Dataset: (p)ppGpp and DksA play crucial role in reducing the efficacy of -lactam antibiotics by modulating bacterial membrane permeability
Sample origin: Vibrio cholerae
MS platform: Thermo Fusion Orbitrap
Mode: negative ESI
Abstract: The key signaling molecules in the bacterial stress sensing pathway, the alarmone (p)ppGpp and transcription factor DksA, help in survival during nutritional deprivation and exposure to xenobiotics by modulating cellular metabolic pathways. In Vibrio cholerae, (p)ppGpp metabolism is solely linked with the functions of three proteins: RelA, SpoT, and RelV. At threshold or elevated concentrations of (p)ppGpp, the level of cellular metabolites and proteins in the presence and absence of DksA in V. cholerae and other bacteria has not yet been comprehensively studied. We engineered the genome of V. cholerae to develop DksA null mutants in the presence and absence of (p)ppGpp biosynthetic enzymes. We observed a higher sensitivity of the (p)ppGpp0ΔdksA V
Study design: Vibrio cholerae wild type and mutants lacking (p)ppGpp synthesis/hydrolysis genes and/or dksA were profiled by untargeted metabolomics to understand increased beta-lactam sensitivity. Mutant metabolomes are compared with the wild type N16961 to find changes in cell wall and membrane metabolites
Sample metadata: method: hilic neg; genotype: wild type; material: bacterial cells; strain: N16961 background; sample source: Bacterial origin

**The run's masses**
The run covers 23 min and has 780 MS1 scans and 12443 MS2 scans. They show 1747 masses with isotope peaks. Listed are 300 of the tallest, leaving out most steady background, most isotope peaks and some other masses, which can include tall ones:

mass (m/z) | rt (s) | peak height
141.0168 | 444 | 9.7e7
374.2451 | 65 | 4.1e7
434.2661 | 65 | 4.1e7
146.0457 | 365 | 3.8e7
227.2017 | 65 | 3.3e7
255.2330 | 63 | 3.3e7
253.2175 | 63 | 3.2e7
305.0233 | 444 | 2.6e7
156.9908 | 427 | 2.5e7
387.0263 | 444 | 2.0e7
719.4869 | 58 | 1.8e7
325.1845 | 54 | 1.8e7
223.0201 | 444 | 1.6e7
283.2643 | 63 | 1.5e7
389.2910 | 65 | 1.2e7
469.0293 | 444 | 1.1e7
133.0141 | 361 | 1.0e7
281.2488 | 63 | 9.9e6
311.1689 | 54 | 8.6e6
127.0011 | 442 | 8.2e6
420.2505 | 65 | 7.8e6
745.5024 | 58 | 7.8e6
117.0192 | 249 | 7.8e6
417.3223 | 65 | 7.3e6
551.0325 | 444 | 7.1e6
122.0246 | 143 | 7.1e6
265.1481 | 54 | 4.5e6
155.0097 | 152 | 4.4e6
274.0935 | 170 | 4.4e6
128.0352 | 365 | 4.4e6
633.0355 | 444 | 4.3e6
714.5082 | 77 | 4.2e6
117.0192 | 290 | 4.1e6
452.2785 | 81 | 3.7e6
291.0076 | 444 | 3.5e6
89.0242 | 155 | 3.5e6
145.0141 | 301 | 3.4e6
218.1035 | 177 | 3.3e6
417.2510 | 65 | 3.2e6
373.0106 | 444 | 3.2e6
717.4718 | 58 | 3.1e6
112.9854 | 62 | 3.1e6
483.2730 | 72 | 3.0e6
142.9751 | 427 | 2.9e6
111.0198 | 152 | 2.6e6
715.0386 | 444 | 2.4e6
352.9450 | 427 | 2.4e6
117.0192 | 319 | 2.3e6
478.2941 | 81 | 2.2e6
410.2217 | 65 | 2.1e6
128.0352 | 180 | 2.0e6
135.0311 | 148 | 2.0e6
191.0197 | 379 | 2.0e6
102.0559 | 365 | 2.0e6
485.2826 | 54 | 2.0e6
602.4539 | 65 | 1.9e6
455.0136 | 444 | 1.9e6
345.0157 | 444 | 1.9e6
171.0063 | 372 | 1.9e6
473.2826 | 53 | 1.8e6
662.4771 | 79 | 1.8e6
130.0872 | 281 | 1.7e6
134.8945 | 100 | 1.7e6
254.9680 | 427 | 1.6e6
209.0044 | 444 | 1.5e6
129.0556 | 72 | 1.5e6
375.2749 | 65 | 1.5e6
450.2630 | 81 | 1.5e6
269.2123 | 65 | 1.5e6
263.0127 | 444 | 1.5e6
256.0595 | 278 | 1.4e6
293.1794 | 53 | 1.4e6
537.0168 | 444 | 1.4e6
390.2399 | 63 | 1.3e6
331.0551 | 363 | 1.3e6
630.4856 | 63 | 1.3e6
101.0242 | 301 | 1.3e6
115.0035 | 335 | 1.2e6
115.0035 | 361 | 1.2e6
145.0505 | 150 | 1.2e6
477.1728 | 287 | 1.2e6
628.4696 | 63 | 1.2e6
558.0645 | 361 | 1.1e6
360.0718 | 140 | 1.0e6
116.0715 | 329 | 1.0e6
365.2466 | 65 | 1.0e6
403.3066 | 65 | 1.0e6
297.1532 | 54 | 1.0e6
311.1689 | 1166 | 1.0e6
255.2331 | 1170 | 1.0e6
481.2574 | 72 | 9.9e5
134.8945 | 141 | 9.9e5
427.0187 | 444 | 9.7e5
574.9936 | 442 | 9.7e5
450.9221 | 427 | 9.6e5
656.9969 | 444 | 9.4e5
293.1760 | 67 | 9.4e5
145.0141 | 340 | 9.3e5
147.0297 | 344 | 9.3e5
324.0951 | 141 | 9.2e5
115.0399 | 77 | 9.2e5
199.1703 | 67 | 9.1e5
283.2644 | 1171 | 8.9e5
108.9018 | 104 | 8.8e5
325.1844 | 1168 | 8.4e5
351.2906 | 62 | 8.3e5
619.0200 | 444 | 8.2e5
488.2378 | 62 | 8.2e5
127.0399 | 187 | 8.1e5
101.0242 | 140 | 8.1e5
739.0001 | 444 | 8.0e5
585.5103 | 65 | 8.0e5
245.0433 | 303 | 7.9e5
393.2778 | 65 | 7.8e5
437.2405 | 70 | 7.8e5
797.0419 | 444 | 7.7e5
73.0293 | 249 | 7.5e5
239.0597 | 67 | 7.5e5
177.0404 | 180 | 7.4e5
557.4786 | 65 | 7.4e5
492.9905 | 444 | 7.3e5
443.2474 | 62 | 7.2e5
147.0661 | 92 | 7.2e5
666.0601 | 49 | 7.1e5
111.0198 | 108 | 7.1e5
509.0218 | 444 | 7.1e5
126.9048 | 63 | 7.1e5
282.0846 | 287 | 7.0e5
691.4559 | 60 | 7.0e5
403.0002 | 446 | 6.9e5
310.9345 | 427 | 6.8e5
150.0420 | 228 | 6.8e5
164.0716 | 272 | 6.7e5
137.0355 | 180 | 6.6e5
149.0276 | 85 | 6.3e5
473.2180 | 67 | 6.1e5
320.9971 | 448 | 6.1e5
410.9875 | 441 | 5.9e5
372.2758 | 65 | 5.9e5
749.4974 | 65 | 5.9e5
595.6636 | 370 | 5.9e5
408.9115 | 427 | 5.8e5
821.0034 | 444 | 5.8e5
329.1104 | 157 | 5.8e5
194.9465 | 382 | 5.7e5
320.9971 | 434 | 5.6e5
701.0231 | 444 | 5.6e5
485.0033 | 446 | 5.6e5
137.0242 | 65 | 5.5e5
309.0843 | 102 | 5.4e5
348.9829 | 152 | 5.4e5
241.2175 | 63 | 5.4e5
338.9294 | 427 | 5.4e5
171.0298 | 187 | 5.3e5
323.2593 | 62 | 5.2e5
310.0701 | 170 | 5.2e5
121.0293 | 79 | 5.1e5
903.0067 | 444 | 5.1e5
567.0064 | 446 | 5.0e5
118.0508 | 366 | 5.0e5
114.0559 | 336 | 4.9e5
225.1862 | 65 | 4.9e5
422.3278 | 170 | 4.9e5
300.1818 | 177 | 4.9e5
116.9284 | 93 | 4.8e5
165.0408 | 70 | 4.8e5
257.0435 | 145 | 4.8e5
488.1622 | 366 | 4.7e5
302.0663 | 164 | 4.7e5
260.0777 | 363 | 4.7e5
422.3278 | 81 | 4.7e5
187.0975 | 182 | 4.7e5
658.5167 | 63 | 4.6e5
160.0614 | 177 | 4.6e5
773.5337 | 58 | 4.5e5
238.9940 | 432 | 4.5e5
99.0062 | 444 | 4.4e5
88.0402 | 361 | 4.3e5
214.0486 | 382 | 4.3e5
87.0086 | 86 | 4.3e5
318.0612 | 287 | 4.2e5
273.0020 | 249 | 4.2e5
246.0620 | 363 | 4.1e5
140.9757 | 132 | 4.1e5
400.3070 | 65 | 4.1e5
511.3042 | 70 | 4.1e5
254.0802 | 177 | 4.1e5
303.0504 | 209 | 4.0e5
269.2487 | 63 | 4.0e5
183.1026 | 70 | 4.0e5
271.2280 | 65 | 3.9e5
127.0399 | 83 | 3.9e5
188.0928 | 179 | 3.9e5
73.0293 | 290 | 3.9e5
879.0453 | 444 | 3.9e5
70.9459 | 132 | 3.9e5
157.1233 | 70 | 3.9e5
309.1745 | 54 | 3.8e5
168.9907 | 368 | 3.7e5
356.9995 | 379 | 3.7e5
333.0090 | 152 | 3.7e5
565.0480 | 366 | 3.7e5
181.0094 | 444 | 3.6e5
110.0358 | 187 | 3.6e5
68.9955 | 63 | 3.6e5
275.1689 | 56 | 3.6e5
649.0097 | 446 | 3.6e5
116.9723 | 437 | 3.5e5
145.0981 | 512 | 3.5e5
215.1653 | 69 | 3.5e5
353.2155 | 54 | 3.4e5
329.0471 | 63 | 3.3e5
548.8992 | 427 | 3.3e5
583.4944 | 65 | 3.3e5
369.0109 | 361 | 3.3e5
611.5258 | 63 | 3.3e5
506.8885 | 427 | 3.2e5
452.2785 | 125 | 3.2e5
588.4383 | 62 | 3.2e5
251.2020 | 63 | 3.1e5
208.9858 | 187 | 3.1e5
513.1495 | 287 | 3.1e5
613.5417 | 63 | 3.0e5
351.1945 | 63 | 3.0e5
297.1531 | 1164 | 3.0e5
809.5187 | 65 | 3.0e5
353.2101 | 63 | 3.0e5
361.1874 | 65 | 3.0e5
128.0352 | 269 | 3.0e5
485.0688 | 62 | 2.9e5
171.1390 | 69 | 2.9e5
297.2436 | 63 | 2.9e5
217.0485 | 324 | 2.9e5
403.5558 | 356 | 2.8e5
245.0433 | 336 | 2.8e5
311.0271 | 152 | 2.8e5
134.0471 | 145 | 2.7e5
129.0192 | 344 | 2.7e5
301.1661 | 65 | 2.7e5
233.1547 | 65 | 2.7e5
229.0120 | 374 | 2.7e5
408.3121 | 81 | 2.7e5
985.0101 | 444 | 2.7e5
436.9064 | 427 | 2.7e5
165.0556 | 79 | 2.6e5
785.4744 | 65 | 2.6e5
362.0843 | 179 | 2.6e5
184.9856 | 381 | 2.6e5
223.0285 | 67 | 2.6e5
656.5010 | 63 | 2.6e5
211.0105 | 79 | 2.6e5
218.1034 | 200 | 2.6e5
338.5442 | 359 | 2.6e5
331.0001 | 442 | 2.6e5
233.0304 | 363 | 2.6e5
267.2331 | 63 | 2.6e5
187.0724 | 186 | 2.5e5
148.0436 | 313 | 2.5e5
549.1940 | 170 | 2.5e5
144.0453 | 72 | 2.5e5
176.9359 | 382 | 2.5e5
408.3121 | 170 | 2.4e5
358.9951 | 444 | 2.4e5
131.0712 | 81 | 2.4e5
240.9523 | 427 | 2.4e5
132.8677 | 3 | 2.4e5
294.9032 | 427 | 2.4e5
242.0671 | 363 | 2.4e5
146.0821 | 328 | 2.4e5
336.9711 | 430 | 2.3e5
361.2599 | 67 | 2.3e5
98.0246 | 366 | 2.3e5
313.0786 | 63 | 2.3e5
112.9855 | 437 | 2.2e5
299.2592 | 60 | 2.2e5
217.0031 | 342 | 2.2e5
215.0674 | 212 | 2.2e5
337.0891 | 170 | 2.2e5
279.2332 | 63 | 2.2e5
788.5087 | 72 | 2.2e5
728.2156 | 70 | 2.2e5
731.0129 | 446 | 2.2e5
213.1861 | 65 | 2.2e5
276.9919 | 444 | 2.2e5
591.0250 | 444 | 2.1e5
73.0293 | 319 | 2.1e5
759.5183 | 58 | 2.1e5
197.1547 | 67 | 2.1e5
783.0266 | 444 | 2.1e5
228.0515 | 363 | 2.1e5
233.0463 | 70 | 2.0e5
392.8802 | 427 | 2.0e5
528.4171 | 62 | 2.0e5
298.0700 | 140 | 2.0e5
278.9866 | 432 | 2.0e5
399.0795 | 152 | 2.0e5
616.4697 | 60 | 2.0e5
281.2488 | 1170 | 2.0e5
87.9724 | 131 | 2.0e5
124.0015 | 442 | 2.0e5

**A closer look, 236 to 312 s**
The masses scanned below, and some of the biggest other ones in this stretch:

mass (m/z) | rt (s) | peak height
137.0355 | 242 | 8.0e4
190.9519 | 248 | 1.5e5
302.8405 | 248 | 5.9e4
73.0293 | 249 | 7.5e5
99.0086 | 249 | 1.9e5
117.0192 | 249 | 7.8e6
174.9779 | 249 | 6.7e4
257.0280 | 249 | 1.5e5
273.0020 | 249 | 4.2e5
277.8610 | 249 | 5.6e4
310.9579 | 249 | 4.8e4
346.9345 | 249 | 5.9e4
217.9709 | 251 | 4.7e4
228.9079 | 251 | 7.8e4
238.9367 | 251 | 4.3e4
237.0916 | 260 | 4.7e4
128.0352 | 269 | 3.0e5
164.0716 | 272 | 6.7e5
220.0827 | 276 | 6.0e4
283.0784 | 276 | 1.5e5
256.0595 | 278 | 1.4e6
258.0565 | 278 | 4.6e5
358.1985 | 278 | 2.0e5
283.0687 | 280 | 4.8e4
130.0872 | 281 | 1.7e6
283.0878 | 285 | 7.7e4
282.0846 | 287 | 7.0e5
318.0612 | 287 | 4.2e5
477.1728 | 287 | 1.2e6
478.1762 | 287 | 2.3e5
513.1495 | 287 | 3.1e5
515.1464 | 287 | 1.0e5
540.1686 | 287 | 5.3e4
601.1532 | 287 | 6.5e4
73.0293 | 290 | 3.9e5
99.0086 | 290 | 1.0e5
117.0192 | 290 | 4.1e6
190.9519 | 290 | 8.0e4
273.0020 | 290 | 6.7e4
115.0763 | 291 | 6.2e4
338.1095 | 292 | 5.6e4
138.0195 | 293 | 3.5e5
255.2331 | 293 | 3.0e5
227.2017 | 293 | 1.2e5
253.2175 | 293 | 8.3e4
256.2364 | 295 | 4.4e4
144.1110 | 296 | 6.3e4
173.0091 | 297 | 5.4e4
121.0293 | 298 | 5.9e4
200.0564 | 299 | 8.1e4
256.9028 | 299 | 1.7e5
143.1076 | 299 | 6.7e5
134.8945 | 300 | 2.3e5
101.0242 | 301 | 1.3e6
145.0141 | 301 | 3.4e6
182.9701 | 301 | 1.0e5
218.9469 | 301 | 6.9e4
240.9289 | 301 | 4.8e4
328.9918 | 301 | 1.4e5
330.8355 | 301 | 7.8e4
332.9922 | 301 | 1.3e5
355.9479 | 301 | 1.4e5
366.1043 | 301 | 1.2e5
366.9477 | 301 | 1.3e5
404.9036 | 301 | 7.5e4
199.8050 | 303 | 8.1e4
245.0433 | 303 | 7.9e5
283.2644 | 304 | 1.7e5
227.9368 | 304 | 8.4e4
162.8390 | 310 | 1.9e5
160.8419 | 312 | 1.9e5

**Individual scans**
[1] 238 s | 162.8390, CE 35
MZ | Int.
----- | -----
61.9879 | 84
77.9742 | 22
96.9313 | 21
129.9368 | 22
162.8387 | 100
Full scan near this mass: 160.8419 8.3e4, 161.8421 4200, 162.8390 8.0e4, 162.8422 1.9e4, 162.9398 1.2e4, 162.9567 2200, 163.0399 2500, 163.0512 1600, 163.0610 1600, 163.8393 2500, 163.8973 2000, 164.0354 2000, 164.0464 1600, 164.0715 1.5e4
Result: Likely inorganic or metal-containing ion.

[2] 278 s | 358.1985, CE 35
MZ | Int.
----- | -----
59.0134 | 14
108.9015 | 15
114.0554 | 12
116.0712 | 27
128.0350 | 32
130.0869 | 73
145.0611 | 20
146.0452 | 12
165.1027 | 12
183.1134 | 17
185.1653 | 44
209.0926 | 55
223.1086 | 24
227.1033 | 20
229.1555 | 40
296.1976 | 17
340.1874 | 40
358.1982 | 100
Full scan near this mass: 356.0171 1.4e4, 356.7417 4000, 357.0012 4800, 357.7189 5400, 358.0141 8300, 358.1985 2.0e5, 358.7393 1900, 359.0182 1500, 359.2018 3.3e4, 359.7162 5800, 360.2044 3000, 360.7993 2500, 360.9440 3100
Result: Ion C16H28N3O6-, likely [M-H]- of C16H29N3O6; structure open. Likely class: Carboxylic acids and derivatives.
Peak assignments: 358.1982 = C16H28N3O6- precursor; 340.1874 = C16H26N3O5-; 296.1976 = C15H26N3O3-; 229.1555 = C11H21N2O3-; 227.1033 = C10H15N2O4-; 223.1086 = C11H15N2O3-; 209.0926 = C10H13N2O3-; 185.1653 = C10H21N2O-; 183.1134 = C9H15N2O2-; 165.1027 = C9H13N2O-; 146.0452 = C5H8NO4-; 145.0611 = C5H9N2O3-; 130.0869 = C6H12NO2-; 128.0350 = C5H6NO3-; 116.0712 = C5H10NO2-; 114.0554 = C5H8NO2-; 59.0134 = C2H3O2-
Candidates for C16H29N3O6 [M-H]-, with the chance of each: Glu-Val-Ile, CCC(C)C(NC(=O)C(NC(=O)C(N)CCC(=O)O)C(C)C)C(=O)O (10%); Glu-Val-Leu, CC(C)CC(NC(=O)C(NC(=O)C(N)CCC(=O)O)C(C)C)C(=O)O (10%); none of these (80%)

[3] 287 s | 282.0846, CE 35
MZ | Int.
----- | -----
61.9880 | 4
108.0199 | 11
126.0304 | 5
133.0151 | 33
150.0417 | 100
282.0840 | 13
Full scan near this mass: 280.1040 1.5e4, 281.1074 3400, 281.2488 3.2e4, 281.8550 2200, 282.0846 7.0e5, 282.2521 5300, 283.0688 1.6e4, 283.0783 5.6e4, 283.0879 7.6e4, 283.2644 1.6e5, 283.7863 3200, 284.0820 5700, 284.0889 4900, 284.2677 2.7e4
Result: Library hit: Guanosine; C10H13N5O5; [M-H]-; n1c(N)[nH]c2c(ncn2C2OC(CO)C(O)C2O)c1=O. Belongs to Purine nucleosides.
Peak assignments: 282.0840 = C10H12N5O5- precursor; 150.0417 = C5H4N5O- (piece *n1cnc2c(=O)nc(N)[nH]c21); 126.0304 = C4H4N3O2-; 108.0199 = C4H2N3O-

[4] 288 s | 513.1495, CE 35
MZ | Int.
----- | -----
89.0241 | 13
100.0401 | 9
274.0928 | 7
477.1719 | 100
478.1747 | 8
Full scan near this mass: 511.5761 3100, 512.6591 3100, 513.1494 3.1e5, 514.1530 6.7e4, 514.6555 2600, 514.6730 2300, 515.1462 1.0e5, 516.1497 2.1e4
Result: Tentatively (NAG)(anNAM)-None, CC(=O)NC1C(OC2C3COC(O3)C(NC(C)=O)C2OC(C)C(=O)O)OC(CO)C(O)C1O (C19H30N2O12, [M+Cl]-). Another ion of the same compound would help confirm this.
Peak assignments: 477.1719 = C19H29N2O12-; 274.0928 = C11H16NO7-; 100.0401 = C4H6NO2-; 89.0241 = C3H5O3-

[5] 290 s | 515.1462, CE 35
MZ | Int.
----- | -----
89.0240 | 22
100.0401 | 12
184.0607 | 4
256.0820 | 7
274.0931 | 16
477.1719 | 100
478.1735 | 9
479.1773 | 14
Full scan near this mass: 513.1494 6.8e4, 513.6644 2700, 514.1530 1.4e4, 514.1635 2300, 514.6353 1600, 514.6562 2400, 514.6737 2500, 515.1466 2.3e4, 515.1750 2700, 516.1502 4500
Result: No annotation.

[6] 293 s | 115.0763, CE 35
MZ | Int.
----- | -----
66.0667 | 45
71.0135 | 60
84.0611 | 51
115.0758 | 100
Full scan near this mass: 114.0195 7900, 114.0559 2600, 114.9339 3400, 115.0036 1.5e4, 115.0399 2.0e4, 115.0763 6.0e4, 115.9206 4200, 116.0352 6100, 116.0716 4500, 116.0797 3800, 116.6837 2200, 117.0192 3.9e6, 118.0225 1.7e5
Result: Ion C6H11O2-, likely [M-H]- of C6H12O2; structure open.

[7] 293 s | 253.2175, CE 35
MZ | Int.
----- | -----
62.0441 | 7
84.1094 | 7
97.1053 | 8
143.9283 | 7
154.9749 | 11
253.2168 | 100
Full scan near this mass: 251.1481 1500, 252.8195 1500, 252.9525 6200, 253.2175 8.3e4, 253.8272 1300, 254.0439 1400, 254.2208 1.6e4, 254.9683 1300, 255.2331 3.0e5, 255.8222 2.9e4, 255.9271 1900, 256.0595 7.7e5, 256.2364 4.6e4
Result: Tentative composition C16H29O2-.

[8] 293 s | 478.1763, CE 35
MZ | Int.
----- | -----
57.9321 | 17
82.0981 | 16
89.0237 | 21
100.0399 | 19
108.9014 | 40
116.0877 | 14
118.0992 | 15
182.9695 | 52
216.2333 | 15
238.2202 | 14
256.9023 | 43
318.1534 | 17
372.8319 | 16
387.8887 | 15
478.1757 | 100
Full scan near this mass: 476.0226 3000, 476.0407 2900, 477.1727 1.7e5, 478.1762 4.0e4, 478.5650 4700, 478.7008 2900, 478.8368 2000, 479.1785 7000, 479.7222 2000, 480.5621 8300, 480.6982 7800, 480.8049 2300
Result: The ion is C19H29N2O12-. What was isolated is the M+1 isotope of that ion.

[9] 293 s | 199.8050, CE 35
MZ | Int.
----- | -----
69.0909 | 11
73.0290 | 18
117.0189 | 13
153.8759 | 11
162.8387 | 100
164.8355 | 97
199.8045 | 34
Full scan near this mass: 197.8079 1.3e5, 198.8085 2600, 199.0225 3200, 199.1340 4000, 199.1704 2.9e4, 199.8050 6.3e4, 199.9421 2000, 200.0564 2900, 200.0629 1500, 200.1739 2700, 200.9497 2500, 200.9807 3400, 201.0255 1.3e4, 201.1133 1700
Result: Likely inorganic or metal-containing ion.

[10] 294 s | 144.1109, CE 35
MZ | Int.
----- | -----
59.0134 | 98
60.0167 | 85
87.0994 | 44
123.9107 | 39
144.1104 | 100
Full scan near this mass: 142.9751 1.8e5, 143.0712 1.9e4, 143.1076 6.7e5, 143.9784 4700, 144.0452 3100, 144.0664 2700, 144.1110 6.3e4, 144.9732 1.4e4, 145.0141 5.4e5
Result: The ion is C8H15O2-. What was isolated is the M+1 isotope of that ion.

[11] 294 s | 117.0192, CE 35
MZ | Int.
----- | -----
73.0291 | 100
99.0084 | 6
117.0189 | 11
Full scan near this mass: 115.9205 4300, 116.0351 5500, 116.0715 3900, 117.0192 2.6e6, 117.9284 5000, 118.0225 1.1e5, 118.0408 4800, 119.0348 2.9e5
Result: [M-H]- of C4H6O4, probably Succinic acid, O=C(O)CCC(=O)O.
Peak assignments: 117.0189 = C4H5O4- precursor; 99.0084 = C4H3O3-; 73.0291 = C3H5O2-
Candidates for C4H6O4 [M-H]-, with the chance of each: Succinic acid, O=C(O)CCC(=O)O (72%); none of these (28%)

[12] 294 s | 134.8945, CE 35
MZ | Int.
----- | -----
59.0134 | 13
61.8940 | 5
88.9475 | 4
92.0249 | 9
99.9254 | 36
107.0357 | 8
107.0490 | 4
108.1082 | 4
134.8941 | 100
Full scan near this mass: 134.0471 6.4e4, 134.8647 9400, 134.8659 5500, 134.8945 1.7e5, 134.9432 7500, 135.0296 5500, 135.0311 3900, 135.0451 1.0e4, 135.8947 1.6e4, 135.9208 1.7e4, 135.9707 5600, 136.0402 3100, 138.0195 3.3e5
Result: Unknown.

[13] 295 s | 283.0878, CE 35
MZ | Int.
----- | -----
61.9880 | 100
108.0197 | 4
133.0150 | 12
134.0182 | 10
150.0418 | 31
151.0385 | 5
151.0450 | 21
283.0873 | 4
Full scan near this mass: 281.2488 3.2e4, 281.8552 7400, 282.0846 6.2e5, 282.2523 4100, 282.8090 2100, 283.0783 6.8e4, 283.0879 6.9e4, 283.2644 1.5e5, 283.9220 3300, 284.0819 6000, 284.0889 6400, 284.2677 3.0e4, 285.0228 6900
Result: The ion is C10H12N5O5-. What was isolated is the M+1 isotope of that ion. The spectrum may be mixed.

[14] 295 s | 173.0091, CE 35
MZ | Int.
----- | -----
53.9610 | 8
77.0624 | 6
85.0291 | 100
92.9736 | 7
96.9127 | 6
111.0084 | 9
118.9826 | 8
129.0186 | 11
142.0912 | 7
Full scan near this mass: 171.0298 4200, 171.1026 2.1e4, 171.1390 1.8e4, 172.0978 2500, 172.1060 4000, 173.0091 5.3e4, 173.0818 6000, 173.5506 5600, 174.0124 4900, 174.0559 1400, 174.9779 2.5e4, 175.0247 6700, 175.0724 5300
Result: The ion is C6H5O6-. Likely class: Carboxylic acids and derivatives.
Peak assignments: 129.0186 = C5H5O4-; 111.0084 = C5H3O3-; 85.0291 = C4H5O2-

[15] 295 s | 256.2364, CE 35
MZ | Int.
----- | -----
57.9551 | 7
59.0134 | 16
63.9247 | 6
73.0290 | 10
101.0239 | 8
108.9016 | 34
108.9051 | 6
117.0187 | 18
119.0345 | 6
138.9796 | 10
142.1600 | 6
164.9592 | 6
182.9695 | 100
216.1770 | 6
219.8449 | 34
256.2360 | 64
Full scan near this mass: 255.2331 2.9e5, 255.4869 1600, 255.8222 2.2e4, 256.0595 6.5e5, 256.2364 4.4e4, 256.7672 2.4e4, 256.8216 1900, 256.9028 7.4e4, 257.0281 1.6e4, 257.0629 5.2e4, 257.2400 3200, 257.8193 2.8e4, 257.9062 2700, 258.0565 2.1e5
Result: The ion is C16H31O2-. What was isolated is the M+1 isotope of that ion. The spectrum may be mixed.

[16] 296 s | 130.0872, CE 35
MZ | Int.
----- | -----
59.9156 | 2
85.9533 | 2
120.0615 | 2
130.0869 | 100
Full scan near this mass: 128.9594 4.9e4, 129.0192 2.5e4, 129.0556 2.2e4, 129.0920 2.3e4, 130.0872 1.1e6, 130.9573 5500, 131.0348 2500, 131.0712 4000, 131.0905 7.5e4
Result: The ion is C6H12NO2-. A better scan would help confirm this.

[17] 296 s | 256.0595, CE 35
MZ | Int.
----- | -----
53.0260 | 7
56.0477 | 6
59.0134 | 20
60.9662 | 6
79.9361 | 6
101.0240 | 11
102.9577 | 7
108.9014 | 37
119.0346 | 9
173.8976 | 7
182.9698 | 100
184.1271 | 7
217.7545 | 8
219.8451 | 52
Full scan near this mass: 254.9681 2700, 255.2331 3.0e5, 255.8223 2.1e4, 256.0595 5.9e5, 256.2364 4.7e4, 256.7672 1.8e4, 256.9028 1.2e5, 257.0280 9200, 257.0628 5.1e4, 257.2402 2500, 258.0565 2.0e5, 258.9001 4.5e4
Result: Ion C8H15ClNO6-, likely [M+Cl]- of C8H15NO6; structure open. Likely class: Organooxygen compounds. A better scan would help confirm this.
Peak assignments: 182.9698 = C4H4ClO6-; 119.0346 = C4H7O4-; 101.0240 = C4H5O3-; 59.0134 = C2H3O2-

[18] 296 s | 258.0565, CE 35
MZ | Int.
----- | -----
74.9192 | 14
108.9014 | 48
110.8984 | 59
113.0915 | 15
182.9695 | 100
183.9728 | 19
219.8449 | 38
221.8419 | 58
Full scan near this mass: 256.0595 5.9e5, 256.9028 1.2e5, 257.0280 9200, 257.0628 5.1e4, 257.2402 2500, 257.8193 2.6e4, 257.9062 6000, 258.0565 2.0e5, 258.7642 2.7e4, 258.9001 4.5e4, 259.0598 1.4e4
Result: Likely inorganic or metal-containing ion.

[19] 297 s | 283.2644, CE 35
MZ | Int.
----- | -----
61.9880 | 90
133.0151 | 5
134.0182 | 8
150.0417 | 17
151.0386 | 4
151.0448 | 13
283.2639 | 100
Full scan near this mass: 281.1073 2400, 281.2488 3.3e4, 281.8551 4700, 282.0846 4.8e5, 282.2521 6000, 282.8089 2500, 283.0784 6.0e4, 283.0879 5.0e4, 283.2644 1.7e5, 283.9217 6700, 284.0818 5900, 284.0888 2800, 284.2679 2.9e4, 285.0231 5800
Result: The ion is C18H35O2-. Much of the strong signal is not assigned to this ion.

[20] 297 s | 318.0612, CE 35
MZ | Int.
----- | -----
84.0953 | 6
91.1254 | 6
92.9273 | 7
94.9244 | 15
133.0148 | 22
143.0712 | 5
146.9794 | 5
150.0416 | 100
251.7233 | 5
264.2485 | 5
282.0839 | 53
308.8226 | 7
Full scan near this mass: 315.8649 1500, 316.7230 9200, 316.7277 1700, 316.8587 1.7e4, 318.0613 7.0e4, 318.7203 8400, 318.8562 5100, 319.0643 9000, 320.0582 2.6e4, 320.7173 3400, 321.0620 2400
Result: Appears at about the same time as scan 3, and together they fit one molecule, C10H13N5O5, as [M-H]- there and [M+Cl]- here. [M+Cl]- of C10H13N5O5, probably Guanosine, Nc1nc2c(ncn2C2OC(CO)C(O)C2O)c(=O)[nH]1. Likely class: Purine nucleosides.
Peak assignments: 282.0839 = C10H12N5O5-; 150.0416 = C5H4N5O- (piece *n1cnc2c(=O)[nH]c(N)nc21); 143.0712 = C7H11O3-
Candidates for C10H13N5O5 [M+Cl]-, with the chance of each: Guanosine, Nc1nc2c(ncn2C2OC(CO)C(O)C2O)c(=O)[nH]1 (85%); none of these (15%)

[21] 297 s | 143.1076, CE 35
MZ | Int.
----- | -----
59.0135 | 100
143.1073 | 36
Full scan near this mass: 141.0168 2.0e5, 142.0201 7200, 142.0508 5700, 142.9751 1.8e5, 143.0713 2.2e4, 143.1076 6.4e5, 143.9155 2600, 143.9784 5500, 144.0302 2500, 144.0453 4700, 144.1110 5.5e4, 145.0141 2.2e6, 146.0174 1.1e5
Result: Ion C8H15O2-, likely [M-H]- of C8H16O2; structure open.
Peak assignments: 143.1073 = C8H15O2- precursor; 59.0135 = C2H3O2-
Candidates for C8H16O2 [M-H]-, with the chance of each: Hexyl acetate, CCCCCCOC(C)=O (25%); none of these (75%)

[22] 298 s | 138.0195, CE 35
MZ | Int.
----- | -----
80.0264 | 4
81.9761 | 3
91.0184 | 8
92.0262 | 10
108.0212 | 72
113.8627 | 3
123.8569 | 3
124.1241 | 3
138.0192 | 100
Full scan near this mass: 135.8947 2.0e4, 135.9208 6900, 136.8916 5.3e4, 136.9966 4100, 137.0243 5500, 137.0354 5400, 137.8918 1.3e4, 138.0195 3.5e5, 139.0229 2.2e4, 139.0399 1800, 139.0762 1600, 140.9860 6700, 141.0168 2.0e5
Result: Ion C6H4NO3-, likely [M-H]- of C6H5NO3; structure open.

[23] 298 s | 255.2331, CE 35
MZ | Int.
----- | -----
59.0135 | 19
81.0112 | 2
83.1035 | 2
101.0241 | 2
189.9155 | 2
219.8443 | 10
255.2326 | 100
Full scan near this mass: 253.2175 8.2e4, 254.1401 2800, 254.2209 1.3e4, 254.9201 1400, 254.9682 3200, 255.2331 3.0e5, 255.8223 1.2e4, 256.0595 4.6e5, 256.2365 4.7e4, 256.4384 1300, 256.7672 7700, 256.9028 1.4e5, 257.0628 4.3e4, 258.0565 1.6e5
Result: Ion C16H31O2-, likely [M-H]- of C16H32O2; structure open.
Peak assignments: 255.2326 = C16H31O2- precursor; 59.0135 = C2H3O2-

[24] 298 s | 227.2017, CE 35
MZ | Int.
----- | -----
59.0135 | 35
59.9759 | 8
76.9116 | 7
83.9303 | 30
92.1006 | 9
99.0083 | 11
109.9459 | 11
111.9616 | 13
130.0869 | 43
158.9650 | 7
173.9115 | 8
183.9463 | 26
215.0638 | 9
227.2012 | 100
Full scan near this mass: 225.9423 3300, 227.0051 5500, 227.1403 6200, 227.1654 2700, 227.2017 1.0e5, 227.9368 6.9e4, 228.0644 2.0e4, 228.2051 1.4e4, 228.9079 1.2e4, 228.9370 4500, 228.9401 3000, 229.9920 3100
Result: Ion C14H27O2-, likely [M-H]- of C14H28O2; structure open.

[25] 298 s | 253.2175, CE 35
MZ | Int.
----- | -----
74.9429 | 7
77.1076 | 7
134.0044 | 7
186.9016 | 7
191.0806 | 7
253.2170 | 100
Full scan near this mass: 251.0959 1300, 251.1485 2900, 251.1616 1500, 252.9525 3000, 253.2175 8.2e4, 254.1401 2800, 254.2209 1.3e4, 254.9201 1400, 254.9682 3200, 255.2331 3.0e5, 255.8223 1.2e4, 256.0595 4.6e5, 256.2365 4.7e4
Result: Tentative composition C16H29O2-.

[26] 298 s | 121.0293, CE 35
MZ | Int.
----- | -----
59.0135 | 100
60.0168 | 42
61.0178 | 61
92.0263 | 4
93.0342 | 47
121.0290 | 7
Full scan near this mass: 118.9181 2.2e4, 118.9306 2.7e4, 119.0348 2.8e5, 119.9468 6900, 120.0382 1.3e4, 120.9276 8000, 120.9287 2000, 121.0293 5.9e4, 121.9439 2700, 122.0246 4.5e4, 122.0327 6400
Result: Ion C7H5O2-, likely [M-H]- of C7H6O2; structure open.

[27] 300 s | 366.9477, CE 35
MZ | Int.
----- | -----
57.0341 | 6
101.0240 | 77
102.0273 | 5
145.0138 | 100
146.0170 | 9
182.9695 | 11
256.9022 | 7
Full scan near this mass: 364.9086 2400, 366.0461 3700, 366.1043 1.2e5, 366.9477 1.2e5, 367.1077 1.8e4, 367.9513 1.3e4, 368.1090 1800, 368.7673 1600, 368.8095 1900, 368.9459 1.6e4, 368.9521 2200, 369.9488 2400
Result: Ranked ion formulas (unconfirmed): C6H9O14P2- 0.84. The first would be C6H10O14P2 as [M-H]-. Under C6H9O14P2-: fragment formulas: 182.9695 C3H4O7P-, 145.0138 C5H5O5-, 101.0240 C4H5O3-, 57.0341 C3H5O-.

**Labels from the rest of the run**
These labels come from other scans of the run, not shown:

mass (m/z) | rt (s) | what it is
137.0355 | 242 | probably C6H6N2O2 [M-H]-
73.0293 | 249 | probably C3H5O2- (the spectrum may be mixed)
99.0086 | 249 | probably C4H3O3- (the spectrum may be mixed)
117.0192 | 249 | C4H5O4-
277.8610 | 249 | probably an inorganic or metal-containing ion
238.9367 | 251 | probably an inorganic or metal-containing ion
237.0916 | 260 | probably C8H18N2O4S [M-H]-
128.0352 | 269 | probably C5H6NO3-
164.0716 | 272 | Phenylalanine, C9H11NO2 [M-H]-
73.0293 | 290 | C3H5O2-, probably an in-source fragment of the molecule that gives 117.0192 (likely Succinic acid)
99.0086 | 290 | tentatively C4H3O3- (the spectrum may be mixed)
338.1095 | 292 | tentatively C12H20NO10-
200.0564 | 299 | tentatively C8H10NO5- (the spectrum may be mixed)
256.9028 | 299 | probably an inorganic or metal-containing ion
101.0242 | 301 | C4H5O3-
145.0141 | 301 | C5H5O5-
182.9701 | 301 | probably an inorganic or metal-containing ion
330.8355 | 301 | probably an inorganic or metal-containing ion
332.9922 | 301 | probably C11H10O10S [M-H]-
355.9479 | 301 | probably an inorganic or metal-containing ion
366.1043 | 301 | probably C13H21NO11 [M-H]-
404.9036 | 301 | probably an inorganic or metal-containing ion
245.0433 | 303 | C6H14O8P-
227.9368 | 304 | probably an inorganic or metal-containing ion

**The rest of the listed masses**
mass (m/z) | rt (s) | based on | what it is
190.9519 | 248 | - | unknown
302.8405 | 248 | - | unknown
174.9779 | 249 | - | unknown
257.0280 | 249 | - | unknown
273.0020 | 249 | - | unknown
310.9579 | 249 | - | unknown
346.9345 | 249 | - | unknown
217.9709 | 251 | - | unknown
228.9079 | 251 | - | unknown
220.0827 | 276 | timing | probably [M-H]- of the molecule that gives 256.0595 (C8H15NO6)
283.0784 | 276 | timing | probably [M+NO3]- of the molecule that gives 256.0595 (C8H15NO6)
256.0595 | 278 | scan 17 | probably C8H15NO6 [M+Cl]-
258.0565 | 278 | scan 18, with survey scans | probably an isotope peak of 256.0595
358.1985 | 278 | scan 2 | probably C16H29N3O6 [M-H]-
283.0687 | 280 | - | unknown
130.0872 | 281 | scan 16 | probably C6H12NO2-
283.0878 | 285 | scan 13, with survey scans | probably an isotope peak of 282.0846
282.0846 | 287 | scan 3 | putatively Guanosine, C10H13N5O5 [M-H]-
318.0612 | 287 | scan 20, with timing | probably [M+Cl]- of the molecule that gives 282.0846 (putatively Guanosine)
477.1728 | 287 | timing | probably [M-H]- of the molecule that gives 513.1495 (tentatively (NAG)(anNAM)-None)
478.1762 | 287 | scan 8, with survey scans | probably an isotope peak of 477.1728
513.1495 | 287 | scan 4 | tentatively (NAG)(anNAM)-None, C19H30N2O12 [M+Cl]-
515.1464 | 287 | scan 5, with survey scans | probably an isotope peak of 513.1495
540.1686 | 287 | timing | probably [M+NO3]- of the molecule that gives 513.1495 (tentatively (NAG)(anNAM)-None)
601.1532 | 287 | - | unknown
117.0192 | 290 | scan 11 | likely Succinic acid, C4H6O4 [M-H]-
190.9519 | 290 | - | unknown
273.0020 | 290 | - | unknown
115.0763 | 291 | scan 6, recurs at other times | probably C6H12O2 [M-H]- (perhaps background, or a peak's tail)
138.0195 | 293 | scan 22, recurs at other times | probably C6H5NO3 [M-H]- (perhaps background, or a peak's tail)
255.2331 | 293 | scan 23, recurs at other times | probably C16H32O2 [M-H]- (perhaps background, or a peak's tail)
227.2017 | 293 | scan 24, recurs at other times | probably C14H28O2 [M-H]- (perhaps background, or a peak's tail)
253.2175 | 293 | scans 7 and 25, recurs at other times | tentatively C16H29O2- (perhaps background, or a peak's tail)
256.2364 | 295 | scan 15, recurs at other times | perhaps an isotope peak of C16H31O2- (perhaps background, or a peak's tail)
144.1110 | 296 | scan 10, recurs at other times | perhaps an isotope peak of C8H15O2- (perhaps background, or a peak's tail)
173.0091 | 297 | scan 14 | C6H5O6-
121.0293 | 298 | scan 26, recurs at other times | probably C7H6O2 [M-H]- (perhaps background, or a peak's tail)
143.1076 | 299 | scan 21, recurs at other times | probably C8H16O2 [M-H]- (perhaps background, or a peak's tail)
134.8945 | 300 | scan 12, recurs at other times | unknown (perhaps background, or a peak's tail)
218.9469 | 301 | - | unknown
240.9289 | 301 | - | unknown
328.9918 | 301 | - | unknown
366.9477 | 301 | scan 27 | unknown
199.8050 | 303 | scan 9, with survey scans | probably an isotope peak of 197.8079
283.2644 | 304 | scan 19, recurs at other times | probably C18H35O2- (the spectrum may be mixed) (perhaps background, or a peak's tail)
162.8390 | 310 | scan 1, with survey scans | probably an isotope peak of 160.8419
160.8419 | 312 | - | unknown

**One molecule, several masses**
- At 278 s, 3 masses probably come from one molecule, C8H15NO6: 256.0595 [M+Cl]-, 220.0827 [M-H]- and 283.0784 [M+NO3]-.
- At 287 s, 2 masses probably come from one molecule, putatively Guanosine (C10H13N5O5): 282.0846 [M-H]- and 318.0612 [M+Cl]-.
- At 287 s, 3 masses probably come from one molecule, tentatively (NAG)(anNAM)-None (C19H30N2O12): 513.1495 [M+Cl]-, 477.1728 [M-H]- and 540.1686 [M+NO3]-.
- At 290 s, 2 masses probably come from one molecule, likely Succinic acid (C4H6O4): 117.0192 [M-H]- and 73.0293 fragment.